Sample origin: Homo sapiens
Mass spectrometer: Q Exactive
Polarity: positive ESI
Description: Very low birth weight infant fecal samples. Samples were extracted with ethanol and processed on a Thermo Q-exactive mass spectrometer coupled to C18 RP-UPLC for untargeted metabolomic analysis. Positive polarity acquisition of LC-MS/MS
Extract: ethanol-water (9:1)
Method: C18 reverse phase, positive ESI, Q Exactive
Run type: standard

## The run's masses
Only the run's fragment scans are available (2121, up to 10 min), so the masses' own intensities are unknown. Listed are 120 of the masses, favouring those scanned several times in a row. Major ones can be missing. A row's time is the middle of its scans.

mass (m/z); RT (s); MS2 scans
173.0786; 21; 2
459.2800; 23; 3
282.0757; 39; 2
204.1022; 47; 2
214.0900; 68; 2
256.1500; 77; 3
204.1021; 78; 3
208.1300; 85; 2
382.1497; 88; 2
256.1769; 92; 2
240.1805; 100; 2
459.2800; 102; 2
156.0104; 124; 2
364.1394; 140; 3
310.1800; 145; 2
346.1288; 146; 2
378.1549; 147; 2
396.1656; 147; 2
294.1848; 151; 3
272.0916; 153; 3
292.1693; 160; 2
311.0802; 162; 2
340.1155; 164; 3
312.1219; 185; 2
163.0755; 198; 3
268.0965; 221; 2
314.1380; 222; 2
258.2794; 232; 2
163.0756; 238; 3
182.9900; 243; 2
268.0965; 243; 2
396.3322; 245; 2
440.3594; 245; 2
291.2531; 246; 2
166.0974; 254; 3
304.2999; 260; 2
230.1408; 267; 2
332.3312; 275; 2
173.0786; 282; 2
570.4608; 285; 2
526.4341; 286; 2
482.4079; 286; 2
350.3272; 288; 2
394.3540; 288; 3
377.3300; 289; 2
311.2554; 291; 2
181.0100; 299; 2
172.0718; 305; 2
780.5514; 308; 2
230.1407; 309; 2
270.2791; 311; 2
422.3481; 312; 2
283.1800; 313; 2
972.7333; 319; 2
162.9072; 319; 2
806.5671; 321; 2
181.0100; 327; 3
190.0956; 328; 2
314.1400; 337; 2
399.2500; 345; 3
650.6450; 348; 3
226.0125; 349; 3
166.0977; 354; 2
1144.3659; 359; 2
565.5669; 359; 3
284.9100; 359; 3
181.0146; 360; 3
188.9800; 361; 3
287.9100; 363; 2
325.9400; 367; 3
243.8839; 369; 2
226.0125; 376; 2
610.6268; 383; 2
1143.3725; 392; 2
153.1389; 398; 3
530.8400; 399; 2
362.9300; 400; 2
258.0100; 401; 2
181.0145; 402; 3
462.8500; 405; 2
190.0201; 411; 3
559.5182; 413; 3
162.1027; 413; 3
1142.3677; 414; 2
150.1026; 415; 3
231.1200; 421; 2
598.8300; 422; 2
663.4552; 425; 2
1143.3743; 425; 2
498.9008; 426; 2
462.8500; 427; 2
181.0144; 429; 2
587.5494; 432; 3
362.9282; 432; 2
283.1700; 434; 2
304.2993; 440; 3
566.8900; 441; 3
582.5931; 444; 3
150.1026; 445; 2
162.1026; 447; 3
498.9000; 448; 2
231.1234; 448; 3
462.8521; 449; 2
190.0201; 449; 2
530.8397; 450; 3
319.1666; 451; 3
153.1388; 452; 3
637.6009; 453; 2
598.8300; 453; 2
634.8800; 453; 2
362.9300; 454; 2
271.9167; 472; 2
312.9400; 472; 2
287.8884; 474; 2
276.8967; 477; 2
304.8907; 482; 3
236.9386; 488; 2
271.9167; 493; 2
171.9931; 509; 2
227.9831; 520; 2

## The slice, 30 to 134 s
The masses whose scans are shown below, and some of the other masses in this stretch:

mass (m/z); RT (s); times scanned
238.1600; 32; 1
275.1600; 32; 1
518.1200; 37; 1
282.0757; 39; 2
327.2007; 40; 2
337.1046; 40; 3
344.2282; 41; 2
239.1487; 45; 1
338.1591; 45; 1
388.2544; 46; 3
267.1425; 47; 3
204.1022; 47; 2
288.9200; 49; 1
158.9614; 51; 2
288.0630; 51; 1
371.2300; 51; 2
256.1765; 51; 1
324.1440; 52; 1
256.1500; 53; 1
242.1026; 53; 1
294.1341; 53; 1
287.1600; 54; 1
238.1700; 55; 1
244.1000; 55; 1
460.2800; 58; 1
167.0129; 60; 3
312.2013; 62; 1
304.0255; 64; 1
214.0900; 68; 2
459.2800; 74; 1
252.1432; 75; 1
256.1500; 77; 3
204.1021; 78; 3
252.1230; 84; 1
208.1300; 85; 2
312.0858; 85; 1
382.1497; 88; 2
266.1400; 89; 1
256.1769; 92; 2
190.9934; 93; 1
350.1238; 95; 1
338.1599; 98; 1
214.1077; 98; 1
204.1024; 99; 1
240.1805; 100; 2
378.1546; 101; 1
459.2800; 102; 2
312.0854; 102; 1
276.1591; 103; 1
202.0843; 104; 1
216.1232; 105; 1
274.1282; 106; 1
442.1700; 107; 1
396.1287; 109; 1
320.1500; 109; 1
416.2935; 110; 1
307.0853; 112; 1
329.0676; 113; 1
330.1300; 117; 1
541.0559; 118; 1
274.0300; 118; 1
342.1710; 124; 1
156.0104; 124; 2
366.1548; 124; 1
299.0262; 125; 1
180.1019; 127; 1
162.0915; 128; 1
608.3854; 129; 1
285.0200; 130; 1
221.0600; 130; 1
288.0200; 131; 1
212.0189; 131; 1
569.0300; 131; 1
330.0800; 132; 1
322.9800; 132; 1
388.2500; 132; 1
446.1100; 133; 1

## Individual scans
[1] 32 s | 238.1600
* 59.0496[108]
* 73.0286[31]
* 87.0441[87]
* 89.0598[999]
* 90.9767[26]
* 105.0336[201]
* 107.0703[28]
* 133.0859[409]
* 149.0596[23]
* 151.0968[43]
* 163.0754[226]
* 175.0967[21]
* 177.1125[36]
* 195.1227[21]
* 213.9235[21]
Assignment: By mass alone: 89.0598 C4H9O2+, 59.0496 C3H7O+. Possible markers: 89.0598 (polyethylene glycol unit). No formula scored well. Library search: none.

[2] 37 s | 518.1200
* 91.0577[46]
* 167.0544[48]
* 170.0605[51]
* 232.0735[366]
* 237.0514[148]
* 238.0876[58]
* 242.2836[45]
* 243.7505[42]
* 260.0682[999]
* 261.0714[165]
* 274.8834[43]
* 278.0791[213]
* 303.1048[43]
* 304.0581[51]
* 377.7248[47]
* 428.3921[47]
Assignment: Ranked ion formulas (unconfirmed): C29H21NNaO7+ 0.12. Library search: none.

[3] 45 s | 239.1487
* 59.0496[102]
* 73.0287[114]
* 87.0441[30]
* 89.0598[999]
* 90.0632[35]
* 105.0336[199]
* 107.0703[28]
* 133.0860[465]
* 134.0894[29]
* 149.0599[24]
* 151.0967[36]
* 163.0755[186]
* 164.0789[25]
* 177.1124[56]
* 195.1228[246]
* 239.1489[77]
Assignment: Tentatively pentaethylene glycol, OCCOCCOCCOCCOCCO (C10H22O6, [M+H]+). (p = 0.59). Likely class: Organooxygen compounds.
Chance of each structure for C10H22O6 [M+H]+: 0.59 pentaethylene glycol, OCCOCCOCCOCCOCCO; 0.41 none of these
Peaks: 239.1489: C10H23O6+ (precursor); 195.1228: C8H19O5+; 177.1124: C8H17O4+; 133.0860: C6H13O3+; 105.0336: C7H5O+; 89.0598: C4H9O2+; 73.0287: C3H5O2+; 59.0496: C3H7O+

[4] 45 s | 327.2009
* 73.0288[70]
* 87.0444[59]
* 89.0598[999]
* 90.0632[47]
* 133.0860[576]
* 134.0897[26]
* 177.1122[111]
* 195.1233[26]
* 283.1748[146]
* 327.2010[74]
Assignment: Tentatively heptaethylene glycol, OCCOCCOCCOCCOCCOCCOCCO (C14H30O8, [M+H]+). (p = 0.59).
Chance of each structure for C14H30O8 [M+H]+: 0.59 heptaethylene glycol, OCCOCCOCCOCCOCCOCCOCCO; 0.41 none of these
Peaks: 327.2010: C14H31O8+ (precursor); 283.1748: C12H27O7+; 177.1122: C8H17O4+; 133.0860: C6H13O3+; 89.0598: C4H9O2+; 87.0444: C4H7O2+; 73.0288: C3H5O2+

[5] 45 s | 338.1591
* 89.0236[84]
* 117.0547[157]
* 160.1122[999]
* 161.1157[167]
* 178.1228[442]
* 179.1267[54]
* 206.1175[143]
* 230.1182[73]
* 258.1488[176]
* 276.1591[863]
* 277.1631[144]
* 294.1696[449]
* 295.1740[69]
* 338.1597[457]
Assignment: C17H24NO6+; most likely C17H23NO6 as [M+H]+. No structure assigned. (p = 0.73).
Peaks: 338.1597: C17H24NO6+ (precursor); 294.1696: C16H24NO4+; 276.1591: C16H22NO3+; 258.1488: C16H20NO2+; 230.1182: C14H16NO2+; 206.1175: C12H16NO2+; 178.1228: C11H16NO+; 160.1122: C11H14N+; 117.0547: C5H9O3+; 89.0236: C3H5O3+

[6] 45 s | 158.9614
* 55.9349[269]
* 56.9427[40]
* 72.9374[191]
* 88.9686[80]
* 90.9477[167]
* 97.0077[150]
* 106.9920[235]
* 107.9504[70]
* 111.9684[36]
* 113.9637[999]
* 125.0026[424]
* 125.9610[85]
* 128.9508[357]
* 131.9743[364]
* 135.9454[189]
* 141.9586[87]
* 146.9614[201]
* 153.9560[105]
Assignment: Likely salt cluster ion. (p = 0.80)

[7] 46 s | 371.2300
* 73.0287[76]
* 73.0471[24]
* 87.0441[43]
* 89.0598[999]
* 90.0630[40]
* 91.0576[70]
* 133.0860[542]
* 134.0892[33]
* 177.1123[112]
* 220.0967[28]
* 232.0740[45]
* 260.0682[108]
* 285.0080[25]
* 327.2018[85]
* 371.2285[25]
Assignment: [M+H]+ of C16H34O9, probably Octaethylene glycol, OCCOCCOCCOCCOCCOCCOCCOCCO. (p = 0.90).
Chance of each structure for C16H34O9 [M+H]+: 0.90 Octaethylene glycol, OCCOCCOCCOCCOCCOCCOCCOCCO; 0.10 none of these
Peaks: 371.2285: C16H35O9+ (precursor); 327.2018: C14H31O8+; 177.1123: C8H17O4+ (*CCOCCOCCOCCO); 133.0860: C6H13O3+ (*CCOCCOCCO); 89.0598: C4H9O2+ (*CCOCCO); 87.0441: C4H7O2+; 73.0287: C3H5O2+

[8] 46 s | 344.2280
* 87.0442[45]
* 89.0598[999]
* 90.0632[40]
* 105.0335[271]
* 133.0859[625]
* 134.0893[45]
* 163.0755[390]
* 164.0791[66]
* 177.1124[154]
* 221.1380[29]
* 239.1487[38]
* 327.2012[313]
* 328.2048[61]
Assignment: [M+NH4]+ of C14H30O8, probably heptaethylene glycol, OCCOCCOCCOCCOCCOCCOCCO. (p = 0.88). Likely class: Organooxygen compounds.
Chance of each structure for C14H30O8 [M+NH4]+: 0.88 heptaethylene glycol, OCCOCCOCCOCCOCCOCCOCCO; 0.12 none of these
Peaks: 327.2012: C14H31O8+; 177.1124: C8H17O4+ (*CCOCCOCCOCCO); 163.0755: C10H11O2+; 133.0859: C6H13O3+ (*CCOCCOCCO); 105.0335: C7H5O+; 89.0598: C4H9O2+ (*CCOCCO); 87.0442: C4H7O2+

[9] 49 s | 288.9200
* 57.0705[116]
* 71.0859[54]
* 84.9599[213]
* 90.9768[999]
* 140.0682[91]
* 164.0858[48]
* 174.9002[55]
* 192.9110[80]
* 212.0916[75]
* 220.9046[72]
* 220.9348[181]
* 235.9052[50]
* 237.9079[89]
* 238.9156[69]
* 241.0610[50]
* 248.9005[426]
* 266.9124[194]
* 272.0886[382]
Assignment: Likely inorganic or metal-containing ion. (p = 0.80)

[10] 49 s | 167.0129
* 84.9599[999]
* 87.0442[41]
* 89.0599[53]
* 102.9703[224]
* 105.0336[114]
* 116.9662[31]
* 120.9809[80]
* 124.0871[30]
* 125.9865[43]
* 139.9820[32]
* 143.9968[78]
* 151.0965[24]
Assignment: Likely inorganic or metal-containing ion. (p = 0.80)

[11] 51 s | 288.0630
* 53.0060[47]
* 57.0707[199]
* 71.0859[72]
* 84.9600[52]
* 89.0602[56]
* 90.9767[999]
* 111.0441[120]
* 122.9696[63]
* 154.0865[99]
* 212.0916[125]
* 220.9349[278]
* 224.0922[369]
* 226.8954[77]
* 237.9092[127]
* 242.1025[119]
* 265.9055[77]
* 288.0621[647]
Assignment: By mass alone: 89.0602 C4H9O2+, 71.0859 C5H11+, 57.0707 C4H9+. No formula scored well. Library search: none.

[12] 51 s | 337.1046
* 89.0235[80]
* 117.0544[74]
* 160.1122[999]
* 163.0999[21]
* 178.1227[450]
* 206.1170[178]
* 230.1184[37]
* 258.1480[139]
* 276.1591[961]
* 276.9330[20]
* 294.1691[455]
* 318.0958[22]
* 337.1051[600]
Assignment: Best ion formula, uncertain: C18H18NaO5+. A better scan would help confirm this. Much of the strong signal is not assigned to this ion.

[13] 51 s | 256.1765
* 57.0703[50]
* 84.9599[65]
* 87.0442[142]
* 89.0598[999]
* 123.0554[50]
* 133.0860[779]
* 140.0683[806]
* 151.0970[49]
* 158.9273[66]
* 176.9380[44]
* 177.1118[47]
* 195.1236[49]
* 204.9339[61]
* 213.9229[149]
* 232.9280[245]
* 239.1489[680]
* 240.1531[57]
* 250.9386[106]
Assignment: Tentatively pentaethylene glycol, OCCOCCOCCOCCOCCO (C10H22O6, [M+NH4]+). (p = 0.64). Likely class: Organooxygen compounds.
Chance of each structure for C10H22O6 [M+NH4]+: 0.64 pentaethylene glycol, OCCOCCOCCOCCOCCO; 0.36 none of these
Peaks: 239.1489: C10H23O6+; 195.1236: C8H19O5+; 177.1118: C8H17O4+; 151.0970: C6H15O4+; 133.0860: C6H13O3+; 89.0598: C4H9O2+; 87.0442: C4H7O2+; 57.0703: C4H9+

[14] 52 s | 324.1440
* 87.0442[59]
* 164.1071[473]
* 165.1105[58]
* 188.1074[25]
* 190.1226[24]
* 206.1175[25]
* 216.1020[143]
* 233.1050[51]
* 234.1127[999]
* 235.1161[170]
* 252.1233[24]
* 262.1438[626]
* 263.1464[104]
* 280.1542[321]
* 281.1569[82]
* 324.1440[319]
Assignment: Best ion formula, uncertain: C16H22NO6+. (p = 0.63).
Peaks: 324.1440: C16H22NO6+ (precursor); 280.1542: C15H22NO4+; 262.1438: C15H20NO3+; 234.1127: C13H16NO3+; 216.1020: C13H14NO2+; 164.1071: C10H14NO+; 87.0442: C4H7O2+

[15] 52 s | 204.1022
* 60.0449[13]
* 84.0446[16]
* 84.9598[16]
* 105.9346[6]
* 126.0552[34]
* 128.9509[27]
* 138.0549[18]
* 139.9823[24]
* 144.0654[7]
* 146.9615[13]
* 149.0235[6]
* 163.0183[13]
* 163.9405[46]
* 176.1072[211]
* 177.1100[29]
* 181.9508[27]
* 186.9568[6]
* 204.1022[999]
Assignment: Best ion formula, uncertain: C12H14NO2+. (p = 0.67).
Peaks: 204.1022: C12H14NO2+ (precursor); 176.1072: C11H14NO+; 138.0549: C7H8NO2+; 126.0552: C6H8NO2+; 84.0446: C4H6NO+; 60.0449: C2H6NO+

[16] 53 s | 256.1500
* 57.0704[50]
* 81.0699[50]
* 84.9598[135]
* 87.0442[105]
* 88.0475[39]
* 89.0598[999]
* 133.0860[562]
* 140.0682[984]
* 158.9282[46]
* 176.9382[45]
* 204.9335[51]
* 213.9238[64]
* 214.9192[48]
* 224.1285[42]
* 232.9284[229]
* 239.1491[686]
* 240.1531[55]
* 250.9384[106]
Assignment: By mass alone: 89.0598 C4H9O2+, 57.0704 C4H9+. Possible markers: 89.0598 (polyethylene glycol unit). No formula scored well. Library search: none.

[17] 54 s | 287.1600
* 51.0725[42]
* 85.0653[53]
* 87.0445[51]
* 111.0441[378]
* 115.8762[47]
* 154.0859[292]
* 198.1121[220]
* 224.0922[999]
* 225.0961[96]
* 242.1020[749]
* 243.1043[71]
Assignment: Neutral losses: C2H7N to 242.1020. Ranked ion formulas (unconfirmed): C13H23N2O5+ 0.71. The first would be C13H22N2O5 as [M+H]+. Assuming C13H23N2O5+: assigned ions: 242.1020 C11H16NO5+, 224.0922 C11H14NO4+, 198.1121 C10H16NO3+, 154.0859 C8H12NO2+, 111.0441 C6H7O2+, 87.0445 C4H7O2+, 85.0653 C5H9O+. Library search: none.

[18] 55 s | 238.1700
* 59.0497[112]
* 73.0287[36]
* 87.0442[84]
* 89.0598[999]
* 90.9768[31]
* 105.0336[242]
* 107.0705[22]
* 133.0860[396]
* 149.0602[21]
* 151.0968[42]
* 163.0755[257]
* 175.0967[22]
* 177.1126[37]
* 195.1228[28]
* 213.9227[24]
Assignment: By mass alone: 59.0497 C3H7O+. No formula scored well. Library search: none.

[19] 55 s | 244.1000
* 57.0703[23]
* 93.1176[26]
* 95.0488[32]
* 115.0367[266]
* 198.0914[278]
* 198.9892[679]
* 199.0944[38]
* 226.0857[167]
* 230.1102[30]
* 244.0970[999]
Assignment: Best ion formula, uncertain: C11H16NO5+. What was isolated is the M+2 isotope of that ion.

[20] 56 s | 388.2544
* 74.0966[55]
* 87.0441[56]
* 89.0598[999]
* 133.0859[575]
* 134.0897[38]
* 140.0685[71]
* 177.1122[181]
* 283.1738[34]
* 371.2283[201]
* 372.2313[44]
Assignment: [M+NH4]+ of C16H34O9, probably Octaethylene glycol, OCCOCCOCCOCCOCCOCCOCCOCCO. (p = 0.90). Likely class: Organooxygen compounds.
Chance of each structure for C16H34O9 [M+NH4]+: 0.90 Octaethylene glycol, OCCOCCOCCOCCOCCOCCOCCOCCO; 0.10 none of these
Peaks: 371.2283: C16H35O9+; 177.1122: C8H17O4+ (*CCOCCOCCOCCO); 133.0859: C6H13O3+ (*CCOCCOCCO); 89.0598: C4H9O2+ (*CCOCCO); 87.0441: C4H7O2+

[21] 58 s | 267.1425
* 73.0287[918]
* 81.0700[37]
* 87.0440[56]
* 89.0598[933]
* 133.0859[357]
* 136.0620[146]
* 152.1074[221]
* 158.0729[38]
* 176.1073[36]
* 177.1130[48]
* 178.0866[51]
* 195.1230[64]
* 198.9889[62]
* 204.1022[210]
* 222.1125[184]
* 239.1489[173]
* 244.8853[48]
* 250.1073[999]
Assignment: C11H23O7+; most likely C11H22O7 as [M+H]+. No structure assigned. (p = 0.81).
Chance of each structure for C11H22O7 [M+H]+: 0.19 O=COCCOCCOCCOCCOCCO (in silico); 0.81 none of these
Peaks: 239.1489: C10H23O6+; 195.1230: C8H19O5+; 177.1130: C8H17O4+; 133.0859: C6H13O3+; 89.0598: C4H9O2+; 87.0440: C4H7O2+; 73.0287: C3H5O2+

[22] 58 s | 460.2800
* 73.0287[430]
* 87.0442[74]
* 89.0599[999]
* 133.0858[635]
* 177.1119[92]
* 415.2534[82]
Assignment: By mass alone: 89.0599 C4H9O2+, 87.0442 C4H7O2+, 73.0287 C3H5O2+. Possible markers: 89.0599 (polyethylene glycol unit). Ranked ion formulas (unconfirmed): C21H44NNaO6P+ 0.39; C25H38N3O5+ 0.23. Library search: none.

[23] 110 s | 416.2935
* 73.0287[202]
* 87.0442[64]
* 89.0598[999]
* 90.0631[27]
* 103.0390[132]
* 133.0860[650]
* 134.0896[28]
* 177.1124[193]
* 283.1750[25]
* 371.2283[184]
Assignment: By mass alone: 103.0390 C4H7O3+, 89.0598 C4H9O2+, 87.0442 C4H7O2+, 73.0287 C3H5O2+. Possible markers: 89.0598 (polyethylene glycol unit). No formula scored well. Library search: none.

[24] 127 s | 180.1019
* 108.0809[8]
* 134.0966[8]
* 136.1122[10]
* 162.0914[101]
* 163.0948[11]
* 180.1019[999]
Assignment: The ion is C10H14NO2+. May be an in-source fragment. (p = 1.00).
Peaks: 180.1019: C10H14NO2+ (precursor); 162.0914: C10H12NO+; 136.1122: C9H14N+; 134.0966: C9H12N+; 108.0809: C7H10N+

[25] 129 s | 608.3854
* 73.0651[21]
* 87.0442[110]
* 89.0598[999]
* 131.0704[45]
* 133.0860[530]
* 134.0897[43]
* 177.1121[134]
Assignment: C26H54O14, [M+NH4]+: HO-PEG13-OH or an isomer (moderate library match). C(COCCOCCOCCOCCOCCOCCOCCOCCOCCOCCOCCO)OCCO.
Peaks: 177.1121: C8H17O4+; 133.0860: C6H13O3+; 89.0598: C4H9O2+; 87.0442: C4H7O2+; 73.0651: C4H9O+

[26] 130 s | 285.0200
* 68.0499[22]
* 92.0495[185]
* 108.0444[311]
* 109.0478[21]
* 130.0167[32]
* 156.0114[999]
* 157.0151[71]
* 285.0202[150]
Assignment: Level 2: Sulfachloropyridazine | C10H9ClN4O2S | [M+H]+ | Nc1ccc(S(=O)(=O)Nc2ccc(Cl)nn2)cc1 Alternative with the same formula: Sulfaclozine (Nc1ccc(S(=O)(=O)Nc2cncc(Cl)n2)cc1).
Peaks: 285.0202: C10H10ClN4O2S+ (precursor); 156.0114: C6H6NO2S+; 130.0167: C4H5ClN3+; 108.0444: C6H6NO+; 92.0495: C6H6N+; 68.0499: C4H6N+

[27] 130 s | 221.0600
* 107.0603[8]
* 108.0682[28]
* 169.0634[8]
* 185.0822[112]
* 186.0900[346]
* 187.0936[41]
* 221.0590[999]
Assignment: C10H10ClN4+; most likely C10H9ClN4 as [M+H]+. No structure assigned. (p = 0.98).
Chance of each structure for C10H9ClN4 [M+H]+: 0.25 4-N-(6-chloropyridazin-3-yl)benzene-1,4-diamine, Nc1ccc(Nc2ccc(Cl)nn2)cc1; 0.04 4-N-(5-chloropyrimidin-2-yl)benzene-1,4-diamine, Nc1ccc(Nc2ncc(Cl)cn2)cc1; 0.03 Nc1ccc(Nc2nccc(Cl)n2)cc1 (in silico); 0.68 none of these
Peaks: 221.0590: C10H10ClN4+ (precursor); 186.0900: C10H10N4+•; 185.0822: C10H9N4+

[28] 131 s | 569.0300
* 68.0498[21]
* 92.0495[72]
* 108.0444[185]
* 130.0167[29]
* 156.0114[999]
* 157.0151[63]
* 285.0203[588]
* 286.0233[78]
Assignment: Comes out with scan 26, and together they fit one molecule, C10H9ClN4O2S, as [M+H]+ there and [2M+H]+ here. That would make the ion C20H19Cl2N8O4S2+.
Peaks: 108.0444: C6H6NO+; 92.0495: C6H6N+

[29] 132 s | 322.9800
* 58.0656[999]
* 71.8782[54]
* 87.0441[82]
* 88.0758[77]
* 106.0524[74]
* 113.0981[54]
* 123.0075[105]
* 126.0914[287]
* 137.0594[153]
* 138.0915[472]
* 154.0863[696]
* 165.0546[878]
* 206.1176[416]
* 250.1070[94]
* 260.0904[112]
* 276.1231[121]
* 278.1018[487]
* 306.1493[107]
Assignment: By mass alone: 88.0758 C4H10NO+, 87.0441 C4H7O2+, 58.0656 C3H8N+. No formula scored well. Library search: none.

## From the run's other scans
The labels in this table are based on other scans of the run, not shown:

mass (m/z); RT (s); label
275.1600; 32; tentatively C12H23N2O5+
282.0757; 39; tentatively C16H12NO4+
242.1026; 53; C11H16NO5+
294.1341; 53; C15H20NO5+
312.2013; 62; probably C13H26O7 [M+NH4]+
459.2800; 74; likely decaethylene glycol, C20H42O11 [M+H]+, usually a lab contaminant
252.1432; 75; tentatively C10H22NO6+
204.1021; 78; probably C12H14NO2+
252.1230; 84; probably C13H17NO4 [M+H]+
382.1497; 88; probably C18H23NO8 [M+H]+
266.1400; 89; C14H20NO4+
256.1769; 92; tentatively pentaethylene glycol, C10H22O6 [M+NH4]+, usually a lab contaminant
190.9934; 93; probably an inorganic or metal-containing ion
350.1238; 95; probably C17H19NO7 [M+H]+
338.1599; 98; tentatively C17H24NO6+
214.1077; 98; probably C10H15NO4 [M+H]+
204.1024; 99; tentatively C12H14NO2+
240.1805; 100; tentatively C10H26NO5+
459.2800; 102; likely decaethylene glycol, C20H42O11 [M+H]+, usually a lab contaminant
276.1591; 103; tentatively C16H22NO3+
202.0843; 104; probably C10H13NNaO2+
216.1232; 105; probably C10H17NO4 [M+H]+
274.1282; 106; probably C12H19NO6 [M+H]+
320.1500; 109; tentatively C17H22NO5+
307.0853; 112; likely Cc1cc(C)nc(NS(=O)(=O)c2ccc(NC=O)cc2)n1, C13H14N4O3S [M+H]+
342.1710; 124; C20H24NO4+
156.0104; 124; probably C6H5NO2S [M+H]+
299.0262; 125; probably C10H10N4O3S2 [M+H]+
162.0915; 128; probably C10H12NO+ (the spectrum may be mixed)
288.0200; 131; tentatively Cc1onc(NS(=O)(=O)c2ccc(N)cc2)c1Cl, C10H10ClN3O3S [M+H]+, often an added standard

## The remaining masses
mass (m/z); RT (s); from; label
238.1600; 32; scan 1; unknown
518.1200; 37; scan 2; unknown
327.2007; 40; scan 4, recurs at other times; tentatively heptaethylene glycol, C14H30O8 [M+H]+, usually a lab contaminant (perhaps background, or a peak's tail)
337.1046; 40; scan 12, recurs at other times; tentatively C18H18NaO5+ (the spectrum may be mixed) (perhaps background, or a peak's tail)
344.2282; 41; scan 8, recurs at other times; likely heptaethylene glycol, C14H30O8 [M+NH4]+, usually a lab contaminant (perhaps background, or a peak's tail)
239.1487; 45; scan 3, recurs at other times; tentatively pentaethylene glycol, C10H22O6 [M+H]+, usually a lab contaminant (perhaps background, or a peak's tail)
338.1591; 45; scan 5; probably C17H23NO6 [M+H]+
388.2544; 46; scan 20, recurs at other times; likely Octaethylene glycol, C16H34O9 [M+NH4]+, usually a lab contaminant (perhaps background, or a peak's tail)
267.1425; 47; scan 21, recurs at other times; probably C11H22O7 [M+H]+ (perhaps background, or a peak's tail)
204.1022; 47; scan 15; tentatively C12H14NO2+
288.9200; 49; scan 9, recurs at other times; probably an inorganic or metal-containing ion (perhaps background, or a peak's tail)
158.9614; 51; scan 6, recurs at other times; probably a salt cluster ion (perhaps background, or a peak's tail)
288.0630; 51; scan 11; unknown
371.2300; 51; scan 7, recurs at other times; likely Octaethylene glycol, C16H34O9 [M+H]+, usually a lab contaminant (perhaps background, or a peak's tail)
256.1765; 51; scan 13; tentatively pentaethylene glycol, C10H22O6 [M+NH4]+, usually a lab contaminant
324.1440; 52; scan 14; tentatively C16H22NO6+
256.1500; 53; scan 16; unknown
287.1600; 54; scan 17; unknown
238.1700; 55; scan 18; unknown
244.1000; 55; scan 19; perhaps an isotope peak of C11H16NO5+
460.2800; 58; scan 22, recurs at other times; unknown (perhaps background, or a peak's tail)
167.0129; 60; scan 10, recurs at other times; probably an inorganic or metal-containing ion (perhaps background, or a peak's tail)
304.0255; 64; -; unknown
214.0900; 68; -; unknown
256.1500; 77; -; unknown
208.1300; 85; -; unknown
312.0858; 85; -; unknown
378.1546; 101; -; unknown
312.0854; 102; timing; probably [M+K]+ of the molecule that gives 274.1282 (C12H19NO6)
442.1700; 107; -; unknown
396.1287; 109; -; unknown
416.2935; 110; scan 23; unknown
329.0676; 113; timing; probably [M+Na]+ of the molecule that gives 307.0853 (likely Cc1cc(C)nc(NS(=O)(=O)c2ccc(NC=O)cc2)n1)
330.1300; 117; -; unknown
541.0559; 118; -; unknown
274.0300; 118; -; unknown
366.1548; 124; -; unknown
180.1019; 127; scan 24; C10H14NO2+
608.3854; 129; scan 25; tentatively HO-PEG13-OH or an isomer, C26H54O14 [M+NH4]+, usually a lab contaminant
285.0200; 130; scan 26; putatively Sulfachloropyridazine or an isomer, C10H9ClN4O2S [M+H]+, often an added standard
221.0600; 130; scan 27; probably C10H9ClN4 [M+H]+
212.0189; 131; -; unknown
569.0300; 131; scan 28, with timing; probably [2M+H]+ of the molecule that gives 285.0200 (putatively Sulfachloropyridazine or an isomer), often an added standard
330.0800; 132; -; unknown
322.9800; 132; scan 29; unknown
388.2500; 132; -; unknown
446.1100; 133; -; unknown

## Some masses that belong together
- At 106 s, 2 masses probably come from one molecule, C12H19NO6: 274.1282 [M+H]+ and 312.0854 [M+K]+.
- At 112 s, 2 masses probably come from one molecule, likely Cc1cc(C)nc(NS(=O)(=O)c2ccc(NC=O)cc2)n1 (C13H14N4O3S): 307.0853 [M+H]+ and 329.0676 [M+Na]+.
- At 130 s, 2 masses probably come from one molecule, putatively Sulfachloropyridazine or an isomer (C10H9ClN4O2S), often an added standard: 285.0200 [M+H]+ and 569.0300 [2M+H]+.